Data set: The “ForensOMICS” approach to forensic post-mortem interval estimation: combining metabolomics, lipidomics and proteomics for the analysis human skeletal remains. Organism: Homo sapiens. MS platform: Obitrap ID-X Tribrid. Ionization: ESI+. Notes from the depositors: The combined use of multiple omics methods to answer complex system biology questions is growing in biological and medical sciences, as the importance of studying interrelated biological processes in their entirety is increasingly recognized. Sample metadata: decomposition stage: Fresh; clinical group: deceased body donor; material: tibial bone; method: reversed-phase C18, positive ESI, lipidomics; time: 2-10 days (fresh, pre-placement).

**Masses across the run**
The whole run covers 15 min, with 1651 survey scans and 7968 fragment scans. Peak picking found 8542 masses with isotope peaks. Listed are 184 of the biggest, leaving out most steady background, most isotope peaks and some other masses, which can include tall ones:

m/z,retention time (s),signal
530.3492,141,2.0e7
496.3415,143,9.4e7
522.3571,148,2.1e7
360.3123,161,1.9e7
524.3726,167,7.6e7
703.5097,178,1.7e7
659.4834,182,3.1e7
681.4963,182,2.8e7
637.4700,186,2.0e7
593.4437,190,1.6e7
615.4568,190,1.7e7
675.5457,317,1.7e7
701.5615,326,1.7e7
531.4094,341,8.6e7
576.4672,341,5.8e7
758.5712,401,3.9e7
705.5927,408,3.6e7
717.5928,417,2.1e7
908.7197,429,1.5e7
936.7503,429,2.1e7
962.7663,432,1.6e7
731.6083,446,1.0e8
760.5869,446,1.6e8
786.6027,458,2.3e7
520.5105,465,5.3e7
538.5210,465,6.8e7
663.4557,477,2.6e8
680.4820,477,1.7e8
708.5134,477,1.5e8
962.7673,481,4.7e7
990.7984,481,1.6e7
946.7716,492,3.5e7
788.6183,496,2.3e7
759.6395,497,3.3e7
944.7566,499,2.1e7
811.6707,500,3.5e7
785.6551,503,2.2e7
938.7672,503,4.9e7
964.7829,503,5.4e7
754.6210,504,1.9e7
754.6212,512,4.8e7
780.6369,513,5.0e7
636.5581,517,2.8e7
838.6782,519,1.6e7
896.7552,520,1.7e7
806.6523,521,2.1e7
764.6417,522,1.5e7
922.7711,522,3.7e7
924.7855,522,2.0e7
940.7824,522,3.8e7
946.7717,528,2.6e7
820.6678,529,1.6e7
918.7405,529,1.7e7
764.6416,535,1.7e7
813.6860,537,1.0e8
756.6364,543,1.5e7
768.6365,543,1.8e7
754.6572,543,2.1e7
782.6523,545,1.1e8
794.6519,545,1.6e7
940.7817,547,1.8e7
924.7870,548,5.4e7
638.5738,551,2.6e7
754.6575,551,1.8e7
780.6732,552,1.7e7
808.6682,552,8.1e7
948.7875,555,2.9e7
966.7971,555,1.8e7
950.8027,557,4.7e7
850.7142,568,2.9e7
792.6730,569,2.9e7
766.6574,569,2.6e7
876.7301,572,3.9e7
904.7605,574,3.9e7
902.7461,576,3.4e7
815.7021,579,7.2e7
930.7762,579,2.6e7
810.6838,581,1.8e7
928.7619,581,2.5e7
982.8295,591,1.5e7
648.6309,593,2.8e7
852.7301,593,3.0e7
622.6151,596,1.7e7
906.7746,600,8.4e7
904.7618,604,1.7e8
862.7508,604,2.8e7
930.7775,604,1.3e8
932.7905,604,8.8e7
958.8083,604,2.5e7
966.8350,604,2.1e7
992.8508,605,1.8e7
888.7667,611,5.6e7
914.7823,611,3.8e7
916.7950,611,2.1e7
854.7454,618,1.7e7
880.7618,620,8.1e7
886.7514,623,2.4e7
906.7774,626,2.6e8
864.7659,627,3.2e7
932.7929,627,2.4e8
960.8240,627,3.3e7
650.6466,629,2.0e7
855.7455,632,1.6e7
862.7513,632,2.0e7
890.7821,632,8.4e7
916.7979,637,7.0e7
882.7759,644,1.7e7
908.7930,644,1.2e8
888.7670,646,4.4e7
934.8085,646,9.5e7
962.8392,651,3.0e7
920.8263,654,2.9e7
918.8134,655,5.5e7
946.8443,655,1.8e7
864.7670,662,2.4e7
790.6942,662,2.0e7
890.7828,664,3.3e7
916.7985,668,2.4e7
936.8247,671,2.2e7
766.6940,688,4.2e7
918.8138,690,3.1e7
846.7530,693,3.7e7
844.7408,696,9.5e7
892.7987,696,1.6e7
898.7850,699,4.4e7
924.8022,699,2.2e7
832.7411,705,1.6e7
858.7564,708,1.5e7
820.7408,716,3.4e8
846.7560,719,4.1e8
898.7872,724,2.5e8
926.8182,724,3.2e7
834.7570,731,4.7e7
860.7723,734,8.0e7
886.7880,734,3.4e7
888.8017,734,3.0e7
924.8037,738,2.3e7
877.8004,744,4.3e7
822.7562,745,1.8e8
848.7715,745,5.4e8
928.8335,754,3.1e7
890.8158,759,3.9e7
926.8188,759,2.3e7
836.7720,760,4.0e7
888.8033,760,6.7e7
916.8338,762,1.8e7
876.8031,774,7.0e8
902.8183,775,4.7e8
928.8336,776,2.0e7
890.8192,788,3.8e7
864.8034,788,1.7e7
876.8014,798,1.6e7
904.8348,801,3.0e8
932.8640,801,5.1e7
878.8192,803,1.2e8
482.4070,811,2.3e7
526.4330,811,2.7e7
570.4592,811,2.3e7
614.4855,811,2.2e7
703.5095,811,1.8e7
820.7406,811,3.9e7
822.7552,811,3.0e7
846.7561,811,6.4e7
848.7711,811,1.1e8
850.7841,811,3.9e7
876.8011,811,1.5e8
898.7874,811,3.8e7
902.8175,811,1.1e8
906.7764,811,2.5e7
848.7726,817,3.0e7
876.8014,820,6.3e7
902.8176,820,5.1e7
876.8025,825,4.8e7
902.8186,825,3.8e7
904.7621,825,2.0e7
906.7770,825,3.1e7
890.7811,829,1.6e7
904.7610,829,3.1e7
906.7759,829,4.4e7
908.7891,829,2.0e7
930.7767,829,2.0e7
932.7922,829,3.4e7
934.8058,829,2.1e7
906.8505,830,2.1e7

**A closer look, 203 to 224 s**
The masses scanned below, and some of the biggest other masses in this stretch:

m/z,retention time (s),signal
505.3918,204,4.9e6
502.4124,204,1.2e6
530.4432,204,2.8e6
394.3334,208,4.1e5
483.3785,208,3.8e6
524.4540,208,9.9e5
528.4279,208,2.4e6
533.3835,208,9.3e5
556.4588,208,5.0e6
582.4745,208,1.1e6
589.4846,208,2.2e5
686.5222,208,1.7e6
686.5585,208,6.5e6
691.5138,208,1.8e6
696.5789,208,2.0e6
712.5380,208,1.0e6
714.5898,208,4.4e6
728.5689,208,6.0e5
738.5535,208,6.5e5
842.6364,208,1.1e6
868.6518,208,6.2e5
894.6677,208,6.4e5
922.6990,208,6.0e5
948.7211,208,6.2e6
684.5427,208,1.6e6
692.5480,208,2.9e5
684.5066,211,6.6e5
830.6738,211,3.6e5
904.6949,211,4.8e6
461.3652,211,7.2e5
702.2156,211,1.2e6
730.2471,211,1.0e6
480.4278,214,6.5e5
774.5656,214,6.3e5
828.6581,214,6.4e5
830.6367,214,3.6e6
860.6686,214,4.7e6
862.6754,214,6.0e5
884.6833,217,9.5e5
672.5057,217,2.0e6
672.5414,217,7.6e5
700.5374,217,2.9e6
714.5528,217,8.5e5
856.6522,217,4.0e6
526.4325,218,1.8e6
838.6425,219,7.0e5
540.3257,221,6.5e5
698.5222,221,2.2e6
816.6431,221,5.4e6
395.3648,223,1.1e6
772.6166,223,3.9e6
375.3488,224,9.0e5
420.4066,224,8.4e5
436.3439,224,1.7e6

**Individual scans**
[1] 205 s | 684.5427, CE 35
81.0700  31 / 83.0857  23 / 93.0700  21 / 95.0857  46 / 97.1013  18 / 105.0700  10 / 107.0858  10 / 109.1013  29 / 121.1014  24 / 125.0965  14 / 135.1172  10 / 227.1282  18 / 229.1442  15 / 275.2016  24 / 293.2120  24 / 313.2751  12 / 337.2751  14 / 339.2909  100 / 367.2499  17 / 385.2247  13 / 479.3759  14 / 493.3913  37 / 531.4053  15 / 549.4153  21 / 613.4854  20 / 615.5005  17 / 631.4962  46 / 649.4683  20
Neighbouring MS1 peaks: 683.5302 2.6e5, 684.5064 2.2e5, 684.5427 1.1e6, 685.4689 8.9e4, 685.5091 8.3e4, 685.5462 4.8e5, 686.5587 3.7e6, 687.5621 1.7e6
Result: Ion C39H74NO8+, likely [M+NH4]+ of C39H70O8; structure open. This ion alone may not settle the call.
Annotated peaks: 81.0700 C6H9+; 83.0857 C6H11+; 93.0700 C7H9+; 95.0857 C7H11+; 97.1013 C7H13+; 105.0700 C8H9+; 107.0858 C8H11+; 109.1013 C8H13+; 125.0965 C8H13O+; 227.1282 C12H19O4+; 229.1442 C12H21O4+; 275.2016 C18H27O2+; 293.2120 C18H29O3+; 313.2751 C19H37O3+; 337.2751 C21H37O3+; 339.2909 C21H39O3+; 367.2499 C24H33NO2+•; 613.4854 C39H65O5+; 631.4962 C39H67O6+

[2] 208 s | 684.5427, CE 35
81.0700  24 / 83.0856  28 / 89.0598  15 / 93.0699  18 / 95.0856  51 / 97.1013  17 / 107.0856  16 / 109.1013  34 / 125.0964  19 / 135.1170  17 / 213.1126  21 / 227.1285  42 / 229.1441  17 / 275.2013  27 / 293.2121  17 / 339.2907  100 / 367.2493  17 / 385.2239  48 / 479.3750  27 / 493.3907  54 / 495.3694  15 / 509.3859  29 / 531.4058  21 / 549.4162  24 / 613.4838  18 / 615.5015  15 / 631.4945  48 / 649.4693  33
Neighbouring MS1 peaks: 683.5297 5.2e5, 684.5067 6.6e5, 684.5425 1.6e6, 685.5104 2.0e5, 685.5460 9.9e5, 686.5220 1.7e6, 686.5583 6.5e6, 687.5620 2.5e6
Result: Formula candidates: C39H74NO8+, score 0.80. Top candidate: [M+H]+ of C39H73NO8. Assuming C39H74NO8+: assigned ions: 631.4945 C39H67O6+, 613.4838 C39H65O5+, 509.3859 C30H53O6+, 495.3694 C29H51O6+, 493.3907 C30H53O5+, 479.3750 C29H51O5+, 385.2239 C20H33O7+, 367.2493 C21H35O5+, 339.2907 C21H39O3+, 293.2121 C18H29O3+, 275.2013 C18H27O2+, 229.1441 C12H21O4+, 227.1285 C12H19O4+, 213.1126 C11H17O4+, 125.0964 C8H13O+, 109.1013 C8H13+, 107.0856 C8H11+, 97.1013 C7H13+, 95.0856 C7H11+, 93.0699 C7H9+, 83.0856 C6H11+, 81.0700 C6H9+.

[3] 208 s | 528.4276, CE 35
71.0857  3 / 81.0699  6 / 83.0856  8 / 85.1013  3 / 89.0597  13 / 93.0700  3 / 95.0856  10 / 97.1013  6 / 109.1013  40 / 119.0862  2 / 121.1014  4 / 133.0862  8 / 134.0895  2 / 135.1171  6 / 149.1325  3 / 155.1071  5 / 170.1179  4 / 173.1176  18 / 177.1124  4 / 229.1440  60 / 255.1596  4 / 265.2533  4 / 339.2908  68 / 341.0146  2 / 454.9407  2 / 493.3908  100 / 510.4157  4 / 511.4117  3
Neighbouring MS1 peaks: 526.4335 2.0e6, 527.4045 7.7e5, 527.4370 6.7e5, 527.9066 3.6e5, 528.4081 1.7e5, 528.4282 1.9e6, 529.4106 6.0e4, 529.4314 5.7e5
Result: Ion formula C30H58NO6+; adduct and structure open. Likely class: Glycerolipids.
Annotated peaks: 81.0699 C6H9+; 83.0856 C6H11+; 95.0856 C7H11+; 97.1013 C7H13+; 109.1013 C8H13+; 155.1071 C9H15O2+; 173.1176 C9H17O3+; 229.1440 C12H21O4+; 265.2533 C18H33O+; 339.2908 C21H39O3+; 493.3908 C30H53O5+

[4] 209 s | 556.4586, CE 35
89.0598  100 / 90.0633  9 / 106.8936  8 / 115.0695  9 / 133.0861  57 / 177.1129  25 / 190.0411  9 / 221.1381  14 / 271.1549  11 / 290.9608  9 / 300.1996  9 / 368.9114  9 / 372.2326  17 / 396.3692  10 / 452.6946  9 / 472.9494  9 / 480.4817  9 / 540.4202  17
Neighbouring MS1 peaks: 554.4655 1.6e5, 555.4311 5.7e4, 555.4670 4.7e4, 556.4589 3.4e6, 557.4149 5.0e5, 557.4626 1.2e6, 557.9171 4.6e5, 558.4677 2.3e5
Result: Low-mass fragments fit 133.0861 C6H13O3+, 89.0598 C4H9O2+. Possible markers: 133.0861 (polyethylene glycol unit), 89.0598 (polyethylene glycol unit).

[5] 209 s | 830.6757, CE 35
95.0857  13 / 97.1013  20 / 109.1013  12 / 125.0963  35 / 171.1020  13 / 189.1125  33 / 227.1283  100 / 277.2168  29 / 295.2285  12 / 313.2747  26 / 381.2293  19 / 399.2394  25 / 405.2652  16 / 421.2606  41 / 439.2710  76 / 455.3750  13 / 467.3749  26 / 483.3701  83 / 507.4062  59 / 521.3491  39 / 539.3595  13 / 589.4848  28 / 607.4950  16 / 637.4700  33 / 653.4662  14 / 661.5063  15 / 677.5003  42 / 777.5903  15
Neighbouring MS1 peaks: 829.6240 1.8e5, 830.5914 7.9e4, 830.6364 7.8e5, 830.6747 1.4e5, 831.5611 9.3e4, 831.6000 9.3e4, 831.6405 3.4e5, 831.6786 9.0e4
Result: Low-mass fragments fit 171.1020 C9H15O3+, 125.0963 C8H13O+, 109.1013 C8H13+, 97.1013 C7H13+, 95.0857 C7H11+. The spectrum may be mixed.

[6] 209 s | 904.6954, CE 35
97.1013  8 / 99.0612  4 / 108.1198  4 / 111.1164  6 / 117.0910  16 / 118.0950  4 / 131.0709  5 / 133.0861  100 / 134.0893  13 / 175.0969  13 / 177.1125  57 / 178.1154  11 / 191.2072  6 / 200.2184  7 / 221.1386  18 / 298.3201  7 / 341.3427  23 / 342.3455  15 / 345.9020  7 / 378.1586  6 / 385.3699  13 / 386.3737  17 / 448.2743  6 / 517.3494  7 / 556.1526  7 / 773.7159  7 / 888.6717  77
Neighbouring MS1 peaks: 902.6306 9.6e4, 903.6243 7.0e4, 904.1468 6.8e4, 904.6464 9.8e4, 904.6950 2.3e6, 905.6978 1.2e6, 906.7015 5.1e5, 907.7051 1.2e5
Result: [M+NH4]+ of C46H94O15; a weak lead is CCCCCCCCCCCCCCCCCCOCCOCCOCCOCCOCCOCCOCCOCCOCCOCCOCCOCCOCCOCCO or something close to it. Likely class: Organooxygen compounds.
Annotated peaks: 97.1013 C7H13+; 111.1164 C8H15+; 117.0910 C6H13O2+; 131.0709 C6H11O3+; 133.0861 C6H13O3+; 175.0969 C8H15O4+; 177.1125 C8H17O4+; 221.1386 C10H21O5+; 341.3427 C22H45O2+; 385.3699 C27H47N+•

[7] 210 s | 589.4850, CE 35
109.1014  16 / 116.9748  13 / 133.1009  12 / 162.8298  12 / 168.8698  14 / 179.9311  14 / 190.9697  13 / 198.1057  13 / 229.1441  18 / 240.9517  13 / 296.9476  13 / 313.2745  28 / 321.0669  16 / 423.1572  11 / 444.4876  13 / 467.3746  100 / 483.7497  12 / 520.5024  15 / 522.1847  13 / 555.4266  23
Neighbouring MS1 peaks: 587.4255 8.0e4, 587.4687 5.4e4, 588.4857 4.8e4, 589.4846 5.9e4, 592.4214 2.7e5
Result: Low-mass fragments fit 133.1009 C10H13+, 109.1014 C8H13+. Formula candidates: C37H65O5+, score 0.22.

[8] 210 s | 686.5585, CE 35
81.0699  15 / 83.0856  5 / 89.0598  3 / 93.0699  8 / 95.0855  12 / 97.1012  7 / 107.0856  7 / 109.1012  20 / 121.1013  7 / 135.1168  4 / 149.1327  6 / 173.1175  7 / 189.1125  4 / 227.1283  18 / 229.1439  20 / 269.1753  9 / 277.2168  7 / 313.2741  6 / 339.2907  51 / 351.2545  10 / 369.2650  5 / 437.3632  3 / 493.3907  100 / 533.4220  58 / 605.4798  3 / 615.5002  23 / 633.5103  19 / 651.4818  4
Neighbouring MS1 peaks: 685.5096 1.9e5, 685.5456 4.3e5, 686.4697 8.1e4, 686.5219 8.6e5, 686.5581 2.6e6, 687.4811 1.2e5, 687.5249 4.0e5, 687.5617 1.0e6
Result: Ion formula probably C39H76NO8+.
Annotated peaks: 81.0699 C6H9+; 83.0856 C6H11+; 93.0699 C7H9+; 95.0855 C7H11+; 97.1012 C7H13+; 107.0856 C8H11+; 109.1012 C8H13+; 149.1327 C11H17+; 173.1175 C9H17O3+; 227.1283 C12H19O4+; 229.1439 C12H21O4+; 269.1753 C15H25O4+; 277.2168 C18H29O2+; 313.2741 C19H37O3+; 339.2907 C21H39O3+; 351.2545 C21H35O4+; 369.2650 C21H37O5+; 615.5002 C39H67O5+; 633.5103 C39H69O6+

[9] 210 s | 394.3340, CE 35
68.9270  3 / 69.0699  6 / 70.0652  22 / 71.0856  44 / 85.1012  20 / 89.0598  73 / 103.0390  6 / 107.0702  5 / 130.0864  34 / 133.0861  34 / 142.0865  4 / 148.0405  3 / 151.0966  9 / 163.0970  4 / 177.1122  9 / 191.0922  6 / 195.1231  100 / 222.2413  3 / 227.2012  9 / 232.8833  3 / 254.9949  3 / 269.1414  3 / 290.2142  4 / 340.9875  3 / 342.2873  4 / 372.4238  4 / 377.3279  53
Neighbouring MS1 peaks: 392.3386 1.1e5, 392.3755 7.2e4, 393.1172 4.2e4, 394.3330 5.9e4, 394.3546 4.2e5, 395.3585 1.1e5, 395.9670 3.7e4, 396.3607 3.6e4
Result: Ion formula probably C24H44NO3+. A better scan would help confirm this. The spectrum may be mixed.
Annotated peaks: 69.0699 C5H9+; 70.0652 C4H8N+; 71.0856 C5H11+; 85.1012 C6H13+; 103.0390 C4H7O3+; 107.0702 C4H11O3+; 130.0864 C6H12NO2+; 142.0865 C7H12NO2+; 227.2012 C14H27O2+; 377.3279 C24H43NO2+•

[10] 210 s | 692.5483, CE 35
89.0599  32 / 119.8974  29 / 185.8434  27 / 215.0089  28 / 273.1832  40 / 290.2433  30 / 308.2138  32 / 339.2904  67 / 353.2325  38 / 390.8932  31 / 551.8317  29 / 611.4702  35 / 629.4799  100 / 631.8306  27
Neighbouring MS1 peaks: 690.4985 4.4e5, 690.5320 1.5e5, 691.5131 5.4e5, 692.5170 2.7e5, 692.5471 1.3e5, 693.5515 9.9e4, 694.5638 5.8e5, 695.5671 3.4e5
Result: Ion formula probably C41H74NO7+. A better scan would help confirm this. The spectrum may be mixed.

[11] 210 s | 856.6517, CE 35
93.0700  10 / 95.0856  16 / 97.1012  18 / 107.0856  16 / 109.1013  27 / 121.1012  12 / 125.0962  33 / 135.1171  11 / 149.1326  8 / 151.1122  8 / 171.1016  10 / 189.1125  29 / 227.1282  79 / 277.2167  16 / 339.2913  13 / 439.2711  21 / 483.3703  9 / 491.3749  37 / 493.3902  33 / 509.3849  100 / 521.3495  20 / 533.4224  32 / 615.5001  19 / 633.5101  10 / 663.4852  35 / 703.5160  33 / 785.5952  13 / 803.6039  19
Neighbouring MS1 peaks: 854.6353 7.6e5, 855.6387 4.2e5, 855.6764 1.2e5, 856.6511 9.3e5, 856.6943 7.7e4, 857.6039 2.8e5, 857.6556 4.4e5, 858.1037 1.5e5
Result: Ion formula probably C48H90NO11+.
Annotated peaks: 93.0700 C7H9+; 95.0856 C7H11+; 97.1012 C7H13+; 107.0856 C8H11+; 109.1013 C8H13+; 125.0962 C8H13O+; 149.1326 C11H17+; 151.1122 C10H15O+; 171.1016 C9H15O3+; 189.1125 C9H17O4+; 227.1282 C12H19O4+; 277.2167 C18H29O2+; 339.2913 C24H37N+•; 439.2711 C24H39O7+; 483.3703 C28H51O6+; 491.3749 C30H51O5+; 493.3902 C30H53O5+; 509.3849 C30H53O6+; 533.4224 C33H57O5+; 633.5101 C39H69O6+; 785.5952 C48H81O8+; 803.6039 C48H83O9+

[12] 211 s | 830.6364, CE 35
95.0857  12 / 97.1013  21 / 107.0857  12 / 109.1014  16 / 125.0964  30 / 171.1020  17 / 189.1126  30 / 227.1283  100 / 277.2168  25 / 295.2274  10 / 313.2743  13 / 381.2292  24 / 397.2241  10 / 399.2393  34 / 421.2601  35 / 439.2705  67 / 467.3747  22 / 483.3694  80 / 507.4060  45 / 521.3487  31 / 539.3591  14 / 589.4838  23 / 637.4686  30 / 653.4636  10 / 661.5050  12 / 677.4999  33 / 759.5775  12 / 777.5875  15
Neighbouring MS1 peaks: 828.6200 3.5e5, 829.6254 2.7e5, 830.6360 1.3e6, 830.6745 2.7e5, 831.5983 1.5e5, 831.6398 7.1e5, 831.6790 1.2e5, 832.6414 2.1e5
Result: Ion formula probably C46H88NO11+.
Annotated peaks: 95.0857 C7H11+; 97.1013 C7H13+; 107.0857 C8H11+; 109.1014 C8H13+; 125.0964 C8H13O+; 171.1020 C9H15O3+; 189.1126 C9H17O4+; 227.1283 C12H19O4+; 277.2168 C18H29O2+; 295.2274 C18H31O3+; 313.2743 C19H37O3+; 381.2292 C24H31NO3+•; 397.2241 C21H33O7+; 399.2393 C21H35O7+; 421.2601 C24H37O6+; 439.2705 C24H39O7+; 467.3747 C28H51O5+; 483.3694 C28H51O6+; 507.4060 C31H55O5+; 759.5775 C46H79O8+; 777.5875 C46H81O9+

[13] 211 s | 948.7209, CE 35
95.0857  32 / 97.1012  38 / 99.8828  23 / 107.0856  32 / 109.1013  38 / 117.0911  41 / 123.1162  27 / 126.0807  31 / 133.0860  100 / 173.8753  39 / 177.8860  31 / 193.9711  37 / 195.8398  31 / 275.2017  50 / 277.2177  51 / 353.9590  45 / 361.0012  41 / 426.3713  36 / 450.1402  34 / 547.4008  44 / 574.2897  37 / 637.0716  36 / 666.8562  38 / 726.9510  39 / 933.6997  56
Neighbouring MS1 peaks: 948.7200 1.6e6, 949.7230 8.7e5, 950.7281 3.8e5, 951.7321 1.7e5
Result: Ion formula probably C48H102NO16+. A better scan would help confirm this.

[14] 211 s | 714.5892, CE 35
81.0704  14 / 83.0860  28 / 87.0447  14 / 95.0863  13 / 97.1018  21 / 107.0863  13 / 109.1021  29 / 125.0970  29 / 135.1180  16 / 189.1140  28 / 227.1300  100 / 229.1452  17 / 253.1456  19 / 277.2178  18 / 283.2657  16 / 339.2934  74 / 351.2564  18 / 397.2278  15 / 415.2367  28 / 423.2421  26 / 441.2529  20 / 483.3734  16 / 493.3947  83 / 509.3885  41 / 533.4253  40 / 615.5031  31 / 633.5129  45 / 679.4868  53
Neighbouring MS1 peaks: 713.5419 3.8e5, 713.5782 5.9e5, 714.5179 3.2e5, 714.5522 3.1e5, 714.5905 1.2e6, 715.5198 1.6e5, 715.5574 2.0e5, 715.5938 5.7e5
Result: Low-mass fragments fit 107.0863 C8H11+, 97.1018 C7H13+, 87.0447 C4H7O2+, 83.0860 C6H11+, 81.0704 C6H9+.

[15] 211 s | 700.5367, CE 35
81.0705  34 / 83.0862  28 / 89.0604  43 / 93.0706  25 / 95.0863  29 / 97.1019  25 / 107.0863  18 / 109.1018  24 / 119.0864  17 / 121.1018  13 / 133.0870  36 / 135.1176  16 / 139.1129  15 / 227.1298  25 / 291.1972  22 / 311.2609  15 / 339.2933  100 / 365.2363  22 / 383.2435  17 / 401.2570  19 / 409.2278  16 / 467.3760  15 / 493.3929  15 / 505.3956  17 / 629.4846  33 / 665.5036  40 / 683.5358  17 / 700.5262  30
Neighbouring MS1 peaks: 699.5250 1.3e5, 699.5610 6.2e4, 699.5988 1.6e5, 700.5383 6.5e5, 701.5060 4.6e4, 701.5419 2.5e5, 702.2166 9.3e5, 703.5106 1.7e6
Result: Low-mass fragments fit 109.1018 C8H13+, 107.0863 C8H11+, 97.1019 C7H13+, 95.0863 C7H11+, 93.0706 C7H9+, 89.0604 C4H9O2+, 83.0862 C6H11+, 81.0705 C6H9+. Possible markers: 89.0604 (polyethylene glycol unit).

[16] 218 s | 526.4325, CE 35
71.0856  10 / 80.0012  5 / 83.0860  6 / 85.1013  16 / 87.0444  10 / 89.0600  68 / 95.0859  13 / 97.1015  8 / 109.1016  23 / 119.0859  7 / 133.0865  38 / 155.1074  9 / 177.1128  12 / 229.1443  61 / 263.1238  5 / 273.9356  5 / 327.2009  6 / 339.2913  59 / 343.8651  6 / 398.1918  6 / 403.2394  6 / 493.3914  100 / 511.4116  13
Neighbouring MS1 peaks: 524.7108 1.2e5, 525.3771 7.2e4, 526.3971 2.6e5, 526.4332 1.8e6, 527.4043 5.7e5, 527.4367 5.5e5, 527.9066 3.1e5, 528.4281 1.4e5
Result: Ion formula probably C27H60NO8+. The call may need more than this one scan.
Annotated peaks: 71.0856 C5H11+; 83.0860 C6H11+; 85.1013 C6H13+; 87.0444 C4H7O2+; 95.0859 C7H11+; 97.1015 C7H13+; 109.1016 C8H13+; 119.0859 C9H11+; 155.1074 C9H15O2+; 229.1443 C12H21O4+; 327.2009 C14H31O8+
Chance of each structure for C27H56O8 [M+NH4]+: 13% CCCCCCCCCCCCCOCCOCCOCCOCCOCCOCCOCCO; 10% CC(C)CCCCCCCCCCOCCOCCOCCOCCOCCOCCOCCO; 77% something else

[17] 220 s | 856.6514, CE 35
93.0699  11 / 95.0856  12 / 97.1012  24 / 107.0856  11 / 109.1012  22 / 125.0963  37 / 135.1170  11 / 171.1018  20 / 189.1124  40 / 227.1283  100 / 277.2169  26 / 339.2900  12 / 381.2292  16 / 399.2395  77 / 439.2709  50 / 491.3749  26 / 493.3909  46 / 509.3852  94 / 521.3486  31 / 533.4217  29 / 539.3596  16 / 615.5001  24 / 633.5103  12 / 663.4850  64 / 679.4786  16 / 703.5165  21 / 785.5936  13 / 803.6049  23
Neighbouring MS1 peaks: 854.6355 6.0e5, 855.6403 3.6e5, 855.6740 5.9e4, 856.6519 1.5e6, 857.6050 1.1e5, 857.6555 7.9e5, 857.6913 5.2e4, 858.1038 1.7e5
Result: Ion formula probably C48H90NO11+.
Annotated peaks: 93.0699 C7H9+; 95.0856 C7H11+; 97.1012 C7H13+; 107.0856 C8H11+; 109.1012 C8H13+; 125.0963 C8H13O+; 171.1018 C9H15O3+; 189.1124 C9H17O4+; 227.1283 C12H19O4+; 277.2169 C18H29O2+; 339.2900 C21H39O3+; 381.2292 C24H31NO3+•; 399.2395 C21H35O7+; 439.2709 C24H39O7+; 491.3749 C30H51O5+; 493.3909 C30H53O5+; 509.3852 C30H53O6+; 533.4217 C33H57O5+; 539.3596 C30H51O8+; 633.5103 C39H69O6+; 785.5936 C48H81O8+; 803.6049 C48H83O9+

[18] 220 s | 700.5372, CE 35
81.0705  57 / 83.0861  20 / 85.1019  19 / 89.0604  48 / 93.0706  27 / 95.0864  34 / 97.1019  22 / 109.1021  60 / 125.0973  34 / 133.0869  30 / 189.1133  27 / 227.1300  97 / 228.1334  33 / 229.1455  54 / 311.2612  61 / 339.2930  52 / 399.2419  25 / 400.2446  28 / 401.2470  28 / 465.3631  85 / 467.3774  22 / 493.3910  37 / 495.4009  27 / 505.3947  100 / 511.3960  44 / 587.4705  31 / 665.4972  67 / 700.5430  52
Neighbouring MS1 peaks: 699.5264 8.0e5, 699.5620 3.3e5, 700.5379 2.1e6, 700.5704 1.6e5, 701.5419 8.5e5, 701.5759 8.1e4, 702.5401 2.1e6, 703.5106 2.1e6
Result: Losses from the precursor: H2O + NH3 to 665.4972. Low-mass fragments fit 97.1019 C7H13+, 93.0706 C7H9+, 89.0604 C4H9O2+, 85.1019 C6H13+, 83.0861 C6H11+, 81.0705 C6H9+. Possible markers: 89.0604 (polyethylene glycol unit).

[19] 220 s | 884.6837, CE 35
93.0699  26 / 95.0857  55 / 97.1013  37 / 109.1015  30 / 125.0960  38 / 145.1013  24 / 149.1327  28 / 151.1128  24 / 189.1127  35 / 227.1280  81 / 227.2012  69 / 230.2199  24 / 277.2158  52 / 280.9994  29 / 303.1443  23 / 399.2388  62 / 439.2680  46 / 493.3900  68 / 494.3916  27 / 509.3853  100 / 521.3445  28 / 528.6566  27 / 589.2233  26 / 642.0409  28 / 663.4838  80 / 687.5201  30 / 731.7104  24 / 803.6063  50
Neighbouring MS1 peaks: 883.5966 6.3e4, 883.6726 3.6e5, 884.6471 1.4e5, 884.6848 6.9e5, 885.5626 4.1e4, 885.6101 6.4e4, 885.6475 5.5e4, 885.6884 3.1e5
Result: Low-mass fragments fit 149.1327 C11H17+, 145.1013 C11H13+, 125.0960 C8H13O+, 109.1015 C8H13+, 97.1013 C7H13+, 95.0857 C7H11+, 93.0699 C7H9+.

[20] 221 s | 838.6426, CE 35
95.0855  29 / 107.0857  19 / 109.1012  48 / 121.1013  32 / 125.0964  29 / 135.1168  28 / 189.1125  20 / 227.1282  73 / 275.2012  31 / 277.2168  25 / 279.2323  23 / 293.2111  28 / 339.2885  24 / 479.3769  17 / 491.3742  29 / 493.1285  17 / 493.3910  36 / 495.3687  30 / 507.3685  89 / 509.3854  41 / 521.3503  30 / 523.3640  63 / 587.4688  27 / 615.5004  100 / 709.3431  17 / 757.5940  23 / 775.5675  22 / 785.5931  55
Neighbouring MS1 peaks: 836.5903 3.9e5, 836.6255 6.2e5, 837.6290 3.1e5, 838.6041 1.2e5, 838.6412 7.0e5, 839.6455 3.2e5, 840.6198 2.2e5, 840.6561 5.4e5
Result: Ion formula probably C48H88NO10+.
Annotated peaks: 95.0855 C7H11+; 107.0857 C8H11+; 109.1012 C8H13+; 125.0964 C8H13O+; 189.1125 C9H17O4+; 227.1282 C12H19O4+; 275.2012 C18H27O2+; 277.2168 C18H29O2+; 279.2323 C18H31O2+; 293.2111 C18H29O3+; 339.2885 C21H39O3+; 491.3742 C30H51O5+; 493.3910 C30H53O5+; 495.3687 C29H51O6+; 507.3685 C30H51O6+; 509.3854 C30H53O6+; 523.3640 C30H51O7+; 587.4688 C37H63O5+; 615.5004 C39H67O5+; 785.5931 C48H81O8+

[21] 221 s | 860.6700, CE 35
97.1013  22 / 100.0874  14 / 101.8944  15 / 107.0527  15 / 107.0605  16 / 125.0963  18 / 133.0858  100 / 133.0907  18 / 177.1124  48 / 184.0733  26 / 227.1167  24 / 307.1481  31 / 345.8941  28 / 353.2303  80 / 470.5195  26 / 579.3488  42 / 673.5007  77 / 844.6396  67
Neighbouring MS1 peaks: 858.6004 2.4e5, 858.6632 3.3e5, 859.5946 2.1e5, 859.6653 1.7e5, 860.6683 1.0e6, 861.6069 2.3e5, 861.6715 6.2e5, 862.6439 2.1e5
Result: Ion formula probably C44H94NO14+. A better scan would help confirm this.

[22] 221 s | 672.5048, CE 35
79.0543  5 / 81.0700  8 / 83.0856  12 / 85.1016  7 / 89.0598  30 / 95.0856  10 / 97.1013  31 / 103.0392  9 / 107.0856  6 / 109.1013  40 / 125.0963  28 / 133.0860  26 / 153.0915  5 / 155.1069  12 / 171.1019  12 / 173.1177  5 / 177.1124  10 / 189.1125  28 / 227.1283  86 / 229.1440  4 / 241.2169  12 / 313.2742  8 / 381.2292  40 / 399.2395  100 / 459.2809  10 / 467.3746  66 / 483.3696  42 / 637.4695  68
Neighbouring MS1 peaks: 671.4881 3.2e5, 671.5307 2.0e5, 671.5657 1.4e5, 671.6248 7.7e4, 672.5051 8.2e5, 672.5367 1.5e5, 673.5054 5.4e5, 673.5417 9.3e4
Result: Ion formula probably C37H70NO9+.
Annotated peaks: 79.0543 C6H7+; 81.0700 C6H9+; 83.0856 C6H11+; 85.1016 C6H13+; 95.0856 C7H11+; 97.1013 C7H13+; 103.0392 C4H7O3+; 107.0856 C8H11+; 109.1013 C8H13+; 125.0963 C8H13O+; 153.0915 C9H13O2+; 155.1069 C9H15O2+; 171.1019 C9H15O3+; 173.1177 C9H17O3+; 189.1125 C9H17O4+; 227.1283 C12H19O4+; 229.1440 C12H21O4+; 241.2169 C15H29O2+; 313.2742 C19H37O3+; 399.2395 C21H35O7+; 467.3746 C28H51O5+; 483.3696 C28H51O6+; 637.4695 C37H65O8+

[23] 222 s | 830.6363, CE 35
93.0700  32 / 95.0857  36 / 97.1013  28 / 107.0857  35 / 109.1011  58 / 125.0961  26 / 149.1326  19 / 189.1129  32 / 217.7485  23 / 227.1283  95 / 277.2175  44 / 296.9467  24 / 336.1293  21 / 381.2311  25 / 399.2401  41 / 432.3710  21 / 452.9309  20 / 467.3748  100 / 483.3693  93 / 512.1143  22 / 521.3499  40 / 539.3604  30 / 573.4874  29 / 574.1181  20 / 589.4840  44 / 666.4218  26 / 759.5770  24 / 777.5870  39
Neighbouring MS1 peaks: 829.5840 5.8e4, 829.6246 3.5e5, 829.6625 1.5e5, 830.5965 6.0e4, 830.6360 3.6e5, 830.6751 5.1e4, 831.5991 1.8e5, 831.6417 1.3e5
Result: Low-mass fragments fit 149.1326 C11H17+, 125.0961 C8H13O+, 109.1011 C8H13+, 107.0857 C8H11+, 97.1013 C7H13+, 95.0857 C7H11+, 93.0700 C7H9+.

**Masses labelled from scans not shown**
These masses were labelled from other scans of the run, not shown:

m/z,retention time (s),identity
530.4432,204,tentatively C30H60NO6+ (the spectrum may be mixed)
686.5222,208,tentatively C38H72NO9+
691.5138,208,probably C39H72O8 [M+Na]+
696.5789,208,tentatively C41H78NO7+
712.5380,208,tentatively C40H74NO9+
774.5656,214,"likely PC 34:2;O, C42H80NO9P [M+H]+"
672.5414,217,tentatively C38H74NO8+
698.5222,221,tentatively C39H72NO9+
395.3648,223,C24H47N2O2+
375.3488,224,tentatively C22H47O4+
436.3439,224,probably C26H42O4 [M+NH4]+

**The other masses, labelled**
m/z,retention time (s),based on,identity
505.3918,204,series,"likely an ethoxylated polymer, one of a series 44.026 Da apart in neutral mass"
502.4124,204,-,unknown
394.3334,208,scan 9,tentatively C24H44NO3+ (the spectrum may be mixed)
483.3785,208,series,"likely an ethoxylated polymer, one of a series 44.026 Da apart in neutral mass"
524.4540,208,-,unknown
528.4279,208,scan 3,C30H58NO6+
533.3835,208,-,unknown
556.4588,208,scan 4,unknown
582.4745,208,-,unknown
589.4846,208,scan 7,unknown
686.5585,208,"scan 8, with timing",probably [M+NH4]+ of the molecule that gives 691.5138 (C39H72O8)
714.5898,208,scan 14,unknown
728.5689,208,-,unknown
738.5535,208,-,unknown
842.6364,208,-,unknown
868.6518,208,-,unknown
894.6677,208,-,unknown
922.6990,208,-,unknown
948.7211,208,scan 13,"tentatively C48H102NO16+, in a PEG-type series, so probably a contaminant"
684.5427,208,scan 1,probably C39H70O8 [M+NH4]+
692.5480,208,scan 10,tentatively C41H74NO7+ (the spectrum may be mixed)
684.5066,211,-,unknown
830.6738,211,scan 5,unknown
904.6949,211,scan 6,"tentatively CCCCCCCCCCCCCCCCCCOCCOCCOCCOCCOCCOCCOCCOCCOCCOCCOCCOCCOCCOCCO or an isomer, C46H94O15 [M+NH4]+, usually a lab contaminant"
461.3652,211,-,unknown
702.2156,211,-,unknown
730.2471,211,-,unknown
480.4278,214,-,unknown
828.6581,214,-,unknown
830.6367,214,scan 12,tentatively C46H88NO11+
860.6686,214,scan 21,"tentatively C44H94NO14+, in a PEG-type series, so probably a contaminant"
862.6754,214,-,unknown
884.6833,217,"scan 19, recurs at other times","unknown (perhaps background, or a peak's tail)"
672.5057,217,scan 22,tentatively C37H70NO9+
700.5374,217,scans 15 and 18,unknown
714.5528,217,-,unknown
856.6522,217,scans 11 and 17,tentatively C48H90NO11+
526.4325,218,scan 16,tentatively C27H60NO8+
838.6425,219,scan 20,tentatively C48H88NO10+
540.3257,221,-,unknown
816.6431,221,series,"likely an ethoxylated polymer, one of a series 44.026 Da apart in neutral mass"
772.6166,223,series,"likely an ethoxylated polymer, one of a series 44.026 Da apart in neutral mass"
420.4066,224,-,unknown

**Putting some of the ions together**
- At 208 s, 2 masses probably come from one molecule, C39H72O8: 691.5138 [M+Na]+ and 686.5585 [M+NH4]+.